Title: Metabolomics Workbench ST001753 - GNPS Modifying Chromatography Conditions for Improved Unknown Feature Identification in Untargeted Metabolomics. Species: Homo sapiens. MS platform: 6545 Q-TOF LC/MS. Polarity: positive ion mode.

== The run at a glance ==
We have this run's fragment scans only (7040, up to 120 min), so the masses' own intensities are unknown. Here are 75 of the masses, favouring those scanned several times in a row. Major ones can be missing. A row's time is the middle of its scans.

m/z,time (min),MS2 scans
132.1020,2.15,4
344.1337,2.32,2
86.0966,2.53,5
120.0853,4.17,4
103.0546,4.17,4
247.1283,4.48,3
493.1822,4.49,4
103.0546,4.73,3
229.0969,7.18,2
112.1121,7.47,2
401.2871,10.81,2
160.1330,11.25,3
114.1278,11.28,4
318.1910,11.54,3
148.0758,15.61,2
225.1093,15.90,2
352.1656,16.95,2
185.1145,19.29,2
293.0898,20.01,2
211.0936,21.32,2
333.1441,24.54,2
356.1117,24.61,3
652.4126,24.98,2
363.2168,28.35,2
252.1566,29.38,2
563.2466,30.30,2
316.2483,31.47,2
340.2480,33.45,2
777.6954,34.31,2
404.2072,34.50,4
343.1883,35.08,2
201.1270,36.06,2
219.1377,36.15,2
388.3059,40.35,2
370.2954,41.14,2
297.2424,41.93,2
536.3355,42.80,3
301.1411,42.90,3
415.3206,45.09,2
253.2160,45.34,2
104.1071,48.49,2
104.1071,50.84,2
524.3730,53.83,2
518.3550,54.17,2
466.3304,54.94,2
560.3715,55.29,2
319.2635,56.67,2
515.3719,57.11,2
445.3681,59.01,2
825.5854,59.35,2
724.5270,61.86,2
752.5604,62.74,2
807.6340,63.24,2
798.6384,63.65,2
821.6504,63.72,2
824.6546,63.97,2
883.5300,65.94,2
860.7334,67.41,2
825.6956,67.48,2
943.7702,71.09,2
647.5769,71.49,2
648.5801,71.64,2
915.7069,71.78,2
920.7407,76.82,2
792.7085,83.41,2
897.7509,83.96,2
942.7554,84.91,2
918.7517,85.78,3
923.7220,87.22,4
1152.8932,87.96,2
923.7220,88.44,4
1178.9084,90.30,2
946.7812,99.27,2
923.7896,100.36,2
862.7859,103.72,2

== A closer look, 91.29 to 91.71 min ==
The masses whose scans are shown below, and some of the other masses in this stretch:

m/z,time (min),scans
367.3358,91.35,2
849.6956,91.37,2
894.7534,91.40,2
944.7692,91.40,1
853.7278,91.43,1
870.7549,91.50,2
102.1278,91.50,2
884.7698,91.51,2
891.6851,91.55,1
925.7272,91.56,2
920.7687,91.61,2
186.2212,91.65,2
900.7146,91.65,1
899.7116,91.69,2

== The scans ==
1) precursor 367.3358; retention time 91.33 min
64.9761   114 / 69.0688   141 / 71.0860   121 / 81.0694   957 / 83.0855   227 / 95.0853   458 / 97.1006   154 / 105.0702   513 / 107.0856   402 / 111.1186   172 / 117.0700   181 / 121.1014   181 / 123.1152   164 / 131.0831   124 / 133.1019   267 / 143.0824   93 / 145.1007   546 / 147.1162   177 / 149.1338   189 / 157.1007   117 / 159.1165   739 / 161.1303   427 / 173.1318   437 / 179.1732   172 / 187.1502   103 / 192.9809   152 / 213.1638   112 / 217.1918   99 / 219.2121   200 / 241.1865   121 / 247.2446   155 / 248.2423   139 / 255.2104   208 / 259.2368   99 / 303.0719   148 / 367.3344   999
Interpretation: The ion is C27H43+. Likely class: Steroids and steroid derivatives.
Ranked candidates: 22R-hydroxycholesterol (LMST01010086), CC(C)CCC(O)C(C)C1CCC2C3CC=C4CC(O)CCC4(C)C3CCC12C as [M+H-2H2O]+, p=0.28 | cholest-5-ene-3beta,24-diol, CC(C)C(O)CCC(C)C1CCC2C3CC=C4CC(O)CCC4(C)C3CCC12C as [M+H-2H2O]+, p=0.15 | 4beta-hydroxy-cholesterol (LMST01010014), CC(C)CCCC(C)C1CCC2C3CC=C4C(O)C(O)CCC4(C)C3CCC12C as [M+H-2H2O]+, p=0.11 | 25-Hydroxycholesterol, CC(CCCC(C)(C)O)C1CCC2C3CC=C4CC(O)CCC4(C)C3CCC12C as [M+H-2H2O]+, p=0.07 | CC(C)CCCC(C)C1CCC2C3C=CC4=CC=CCC4(C)C3CCC12C as [M+H]+, p=0.06 | none of these, p=0.33
Annotated peaks: m/z 367.3344 precursor | m/z 255.2104 C19H27+ loss of C8H16 | m/z 213.1638 C16H21+ loss of C11H22 | m/z 173.1318 C13H17+ loss of C14H26 | m/z 159.1165 C12H15+ | m/z 157.1007 C12H13+ | m/z 147.1162 C11H15+ | m/z 145.1007 C11H13+ | m/z 121.1014 C9H13+ | m/z 117.0700 C9H9+ | m/z 107.0856 C8H11+ | m/z 105.0702 C8H9+ | m/z 97.1006 C7H13+ | m/z 95.0853 C7H11+ | m/z 83.0855 C6H11+ | m/z 81.0694 C6H9+ | m/z 71.0860 C5H11+ | m/z 69.0688 C5H9+

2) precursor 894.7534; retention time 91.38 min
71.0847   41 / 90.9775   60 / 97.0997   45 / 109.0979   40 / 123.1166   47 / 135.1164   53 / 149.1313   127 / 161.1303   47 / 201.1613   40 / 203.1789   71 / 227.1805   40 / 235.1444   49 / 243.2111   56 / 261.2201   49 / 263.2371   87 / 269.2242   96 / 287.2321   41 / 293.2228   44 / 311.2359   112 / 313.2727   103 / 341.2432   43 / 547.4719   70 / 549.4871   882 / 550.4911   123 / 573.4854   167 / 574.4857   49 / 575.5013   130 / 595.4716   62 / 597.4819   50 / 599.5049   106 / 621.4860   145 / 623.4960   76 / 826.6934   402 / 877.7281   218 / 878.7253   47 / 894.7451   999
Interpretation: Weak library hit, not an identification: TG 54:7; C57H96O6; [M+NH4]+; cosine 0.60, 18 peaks. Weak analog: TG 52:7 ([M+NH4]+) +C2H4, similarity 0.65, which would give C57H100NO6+. Mass differences fit NH3 to 877.7281. Low-mass fragments fit 135.1164 C10H15+, 123.1166 C9H15+.

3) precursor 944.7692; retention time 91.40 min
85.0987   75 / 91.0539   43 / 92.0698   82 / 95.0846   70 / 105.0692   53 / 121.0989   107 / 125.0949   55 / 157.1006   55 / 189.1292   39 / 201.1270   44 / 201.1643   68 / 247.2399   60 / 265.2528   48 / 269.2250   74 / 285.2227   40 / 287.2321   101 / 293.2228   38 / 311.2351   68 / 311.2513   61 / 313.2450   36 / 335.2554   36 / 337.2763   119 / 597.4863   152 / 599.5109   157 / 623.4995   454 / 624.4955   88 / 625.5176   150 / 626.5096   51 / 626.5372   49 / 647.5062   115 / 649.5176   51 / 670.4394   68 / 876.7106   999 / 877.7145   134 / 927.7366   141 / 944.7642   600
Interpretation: [M+NH4]+ of TG 58:10, C61H98O6 (rule-based lipid annotation). Only the total of carbons and double bonds is known.
Annotated peaks: m/z 944.7642 precursor | m/z 649.5176 C43H69O4+ | m/z 625.5176 C41H69O4+ | m/z 624.4955 C40H66NO4+ | m/z 623.4995 C41H67O4+ | m/z 597.4863 C39H65O4+ | m/z 337.2763 C24H35N+• | m/z 311.2351 C22H31O+ | m/z 269.2250 C20H29+ | m/z 265.2528 C18H33O+ | m/z 201.1643 C15H21+ | m/z 201.1270 C14H17O+ | m/z 157.1006 C12H13+ | m/z 125.0949 C8H13O+ | m/z 105.0692 C8H9+ | m/z 95.0846 C7H11+ | m/z 92.0698 C3H10NO2+ | m/z 91.0539 C7H7+

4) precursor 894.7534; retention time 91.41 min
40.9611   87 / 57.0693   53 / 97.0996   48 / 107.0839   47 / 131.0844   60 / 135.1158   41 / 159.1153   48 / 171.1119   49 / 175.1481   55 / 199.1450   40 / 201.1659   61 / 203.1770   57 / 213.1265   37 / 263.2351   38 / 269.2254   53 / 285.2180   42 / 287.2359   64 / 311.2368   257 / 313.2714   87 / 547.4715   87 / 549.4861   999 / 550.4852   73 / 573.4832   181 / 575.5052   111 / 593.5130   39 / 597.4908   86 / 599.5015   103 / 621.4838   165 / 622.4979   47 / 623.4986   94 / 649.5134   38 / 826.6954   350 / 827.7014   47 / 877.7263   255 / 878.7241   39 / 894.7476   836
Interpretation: C57H100NO6+; most likely C57H96O6 as [M+NH4]+. No structure assigned. Likely class: Glycerolipids.
Annotated peaks: m/z 894.7476 precursor | m/z 877.7263 C57H97O6+ loss of NH3 | m/z 621.4838 C41H65O4+ | m/z 599.5015 C39H67O4+ | m/z 575.5052 C40H65NO+• | m/z 549.4861 C35H65O4+ | m/z 547.4715 C35H63O4+ | m/z 311.2368 C22H31O+ | m/z 287.2359 C20H31O+ | m/z 269.2254 C20H29+ | m/z 175.1481 C13H19+ | m/z 135.1158 C10H15+ | m/z 131.0844 C10H11+ | m/z 57.0693 C4H9+

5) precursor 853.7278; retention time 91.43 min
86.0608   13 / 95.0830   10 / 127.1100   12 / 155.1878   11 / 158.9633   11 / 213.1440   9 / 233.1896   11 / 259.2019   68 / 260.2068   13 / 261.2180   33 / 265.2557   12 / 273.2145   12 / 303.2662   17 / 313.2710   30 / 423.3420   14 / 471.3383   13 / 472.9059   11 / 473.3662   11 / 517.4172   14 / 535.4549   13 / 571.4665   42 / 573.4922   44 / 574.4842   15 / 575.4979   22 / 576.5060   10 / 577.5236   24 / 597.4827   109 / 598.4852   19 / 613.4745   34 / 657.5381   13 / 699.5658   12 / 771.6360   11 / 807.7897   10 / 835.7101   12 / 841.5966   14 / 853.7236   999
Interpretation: Best ion formula, uncertain: C55H97O6+.

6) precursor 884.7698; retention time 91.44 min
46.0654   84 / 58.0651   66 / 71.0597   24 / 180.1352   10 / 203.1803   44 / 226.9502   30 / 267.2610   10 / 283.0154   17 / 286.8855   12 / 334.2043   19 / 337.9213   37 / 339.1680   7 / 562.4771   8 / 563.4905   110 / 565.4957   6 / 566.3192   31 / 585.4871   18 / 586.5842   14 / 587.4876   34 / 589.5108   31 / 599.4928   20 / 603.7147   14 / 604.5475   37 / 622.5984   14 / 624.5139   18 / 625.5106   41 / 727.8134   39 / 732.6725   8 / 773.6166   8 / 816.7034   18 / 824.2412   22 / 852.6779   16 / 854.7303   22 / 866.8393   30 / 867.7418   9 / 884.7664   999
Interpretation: The ion is C56H102NO6+.

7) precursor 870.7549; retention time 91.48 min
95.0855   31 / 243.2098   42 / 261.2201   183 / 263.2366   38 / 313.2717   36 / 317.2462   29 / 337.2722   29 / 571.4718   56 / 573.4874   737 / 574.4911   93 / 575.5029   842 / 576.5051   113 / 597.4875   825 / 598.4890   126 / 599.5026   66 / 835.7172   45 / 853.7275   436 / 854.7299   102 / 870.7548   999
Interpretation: [M+NH4]+ of TG 52:5, C55H96O6 (rule-based lipid annotation). Sum composition; the individual chains are not resolved.
Annotated peaks: m/z 870.7548 precursor | m/z 853.7275 C55H97O6+ loss of NH3 | m/z 835.7172 C55H95O5+ loss of H2O + NH3 | m/z 599.5026 C39H67O4+ | m/z 597.4875 C39H65O4+ | m/z 575.5029 C37H67O4+ | m/z 573.4874 C37H65O4+ | m/z 571.4718 C37H63O4+ | m/z 313.2717 C19H37O3+ | m/z 263.2366 C18H31O+ | m/z 261.2201 C18H29O+ | m/z 243.2098 C18H27+

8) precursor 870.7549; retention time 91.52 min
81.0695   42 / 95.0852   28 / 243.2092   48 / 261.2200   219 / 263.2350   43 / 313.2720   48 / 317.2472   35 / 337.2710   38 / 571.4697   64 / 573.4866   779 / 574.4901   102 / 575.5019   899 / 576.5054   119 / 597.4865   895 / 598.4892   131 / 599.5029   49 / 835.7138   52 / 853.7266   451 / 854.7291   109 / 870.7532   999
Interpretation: [M+NH4]+ of TG 52:5, C55H96O6 (rule-based lipid annotation).
Annotated peaks: m/z 870.7532 precursor | m/z 853.7266 C55H97O6+ loss of NH3 | m/z 835.7138 C55H95O5+ loss of H2O + NH3 | m/z 599.5029 C39H67O4+ | m/z 597.4865 C39H65O4+ | m/z 575.5019 C37H67O4+ | m/z 573.4866 C37H65O4+ | m/z 571.4697 C37H63O4+ | m/z 313.2720 C19H37O3+ | m/z 261.2200 C18H29O+ | m/z 243.2092 C18H27+ | m/z 81.0695 C6H9+

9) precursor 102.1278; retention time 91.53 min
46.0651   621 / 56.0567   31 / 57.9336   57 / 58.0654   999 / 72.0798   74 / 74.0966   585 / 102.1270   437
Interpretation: [M+H]+ of C6H15N; a weak lead is Triethylamine, CCN(CC)CC or something close to it. Likely class: Organonitrogen compounds.
Ranked candidates for C6H15N [M+H]+: Triethylamine, CCN(CC)CC, p=0.48 | none of these, p=0.52
Annotated peaks: m/z 102.1270 precursor | m/z 74.0966 C4H12N+ loss of C2H4 | m/z 72.0798 C4H10N+ loss of C2H6 | m/z 58.0654 C3H8N+ loss of C3H8 | m/z 46.0651 C2H8N+ loss of C4H8

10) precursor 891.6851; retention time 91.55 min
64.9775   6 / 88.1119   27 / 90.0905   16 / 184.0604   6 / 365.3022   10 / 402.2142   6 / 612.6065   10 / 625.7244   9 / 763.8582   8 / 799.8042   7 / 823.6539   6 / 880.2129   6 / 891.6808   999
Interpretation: The ion is C55H96KO6+. This ion alone may not settle the call.

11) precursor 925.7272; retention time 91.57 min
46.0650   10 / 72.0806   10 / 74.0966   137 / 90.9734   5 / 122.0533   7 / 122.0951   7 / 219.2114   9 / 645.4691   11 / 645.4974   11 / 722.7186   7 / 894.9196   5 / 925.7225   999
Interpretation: The ion is C59H98NaO6+. This ion alone may not settle the call.

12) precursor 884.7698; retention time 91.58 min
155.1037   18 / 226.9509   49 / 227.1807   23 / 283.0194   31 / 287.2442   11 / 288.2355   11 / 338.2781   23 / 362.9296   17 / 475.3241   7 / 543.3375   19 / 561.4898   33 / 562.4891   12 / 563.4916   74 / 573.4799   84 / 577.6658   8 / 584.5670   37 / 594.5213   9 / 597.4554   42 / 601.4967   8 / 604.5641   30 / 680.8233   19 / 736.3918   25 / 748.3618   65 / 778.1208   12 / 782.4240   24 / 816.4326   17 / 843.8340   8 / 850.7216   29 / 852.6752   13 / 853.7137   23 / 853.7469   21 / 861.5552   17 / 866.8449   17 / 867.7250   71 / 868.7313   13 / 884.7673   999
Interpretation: Best ion formula, uncertain: C56H102NO6+.

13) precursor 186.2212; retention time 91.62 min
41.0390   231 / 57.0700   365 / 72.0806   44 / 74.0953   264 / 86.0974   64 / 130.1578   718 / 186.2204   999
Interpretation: Best ion formula, uncertain: C12H28N+. The call may need more than this one scan.
Annotated peaks: m/z 186.2204 precursor | m/z 130.1578 C8H20N+ loss of C4H8 | m/z 72.0806 C4H10N+ loss of C8H18 | m/z 57.0700 C4H9+ loss of C8H19N | m/z 41.0390 C3H5+

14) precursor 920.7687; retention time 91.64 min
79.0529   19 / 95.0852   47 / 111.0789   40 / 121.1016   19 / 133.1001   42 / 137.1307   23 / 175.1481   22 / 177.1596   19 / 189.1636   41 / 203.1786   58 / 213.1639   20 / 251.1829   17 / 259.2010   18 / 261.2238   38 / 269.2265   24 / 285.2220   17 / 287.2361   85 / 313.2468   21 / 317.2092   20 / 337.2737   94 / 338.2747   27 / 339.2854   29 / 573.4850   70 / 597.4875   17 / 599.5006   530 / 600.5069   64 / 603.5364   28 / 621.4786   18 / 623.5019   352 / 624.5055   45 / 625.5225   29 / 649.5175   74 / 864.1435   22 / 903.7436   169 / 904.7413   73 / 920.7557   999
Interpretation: Lipid: TG 56:8 (C59H98O6, [M+NH4]+).
Annotated peaks: m/z 904.7413 C58H98NO6+ loss of CH4 | m/z 903.7436 C59H99O6+ loss of NH3 | m/z 649.5175 C43H69O4+ | m/z 623.5019 C41H67O4+ | m/z 599.5006 C39H67O4+ | m/z 573.4850 C37H65O4+ | m/z 337.2737 C21H37O3+ | m/z 287.2361 C20H31O+ | m/z 269.2265 C20H29+ | m/z 203.1786 C15H23+ | m/z 189.1636 C14H21+ | m/z 175.1481 C13H19+ | m/z 133.1001 C10H13+ | m/z 95.0852 C7H11+

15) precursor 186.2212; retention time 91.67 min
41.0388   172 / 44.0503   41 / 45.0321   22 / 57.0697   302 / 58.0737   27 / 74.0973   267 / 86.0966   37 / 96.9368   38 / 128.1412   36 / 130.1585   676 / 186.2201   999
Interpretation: The ion is C12H28N+. Likely class: Organonitrogen compounds.
Annotated peaks: m/z 186.2201 precursor | m/z 130.1585 C8H20N+ loss of C4H8 | m/z 86.0966 C5H12N+ loss of C7H16 | m/z 74.0973 C4H12N+ loss of C8H16 | m/z 57.0697 C4H9+ loss of C8H19N | m/z 44.0503 C2H6N+ loss of C10H22 | m/z 41.0388 C3H5+

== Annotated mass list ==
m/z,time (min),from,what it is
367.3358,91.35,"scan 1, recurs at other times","C27H43+ (perhaps background, or a peak's tail)"
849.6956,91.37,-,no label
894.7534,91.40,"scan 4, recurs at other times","probably C57H96O6 [M+NH4]+ (perhaps background, or a peak's tail)"
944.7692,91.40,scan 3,"TG 58:10, C61H98O6 [M+NH4]+"
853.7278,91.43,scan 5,tentatively C55H97O6+
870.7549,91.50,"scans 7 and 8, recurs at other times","TG 52:5, C55H96O6 [M+NH4]+ (perhaps background, or a peak's tail)"
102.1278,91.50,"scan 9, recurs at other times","tentatively Triethylamine or an isomer, C6H15N [M+H]+, usually a lab contaminant (perhaps background, or a peak's tail)"
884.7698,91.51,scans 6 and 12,probably C56H102NO6+
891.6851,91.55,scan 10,probably C55H96KO6+
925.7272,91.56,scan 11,probably C59H98NaO6+
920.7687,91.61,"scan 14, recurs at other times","TG 56:8, C59H98O6 [M+NH4]+ (perhaps background, or a peak's tail)"
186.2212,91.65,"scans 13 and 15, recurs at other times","tentatively C12H28N+ (perhaps background, or a peak's tail)"
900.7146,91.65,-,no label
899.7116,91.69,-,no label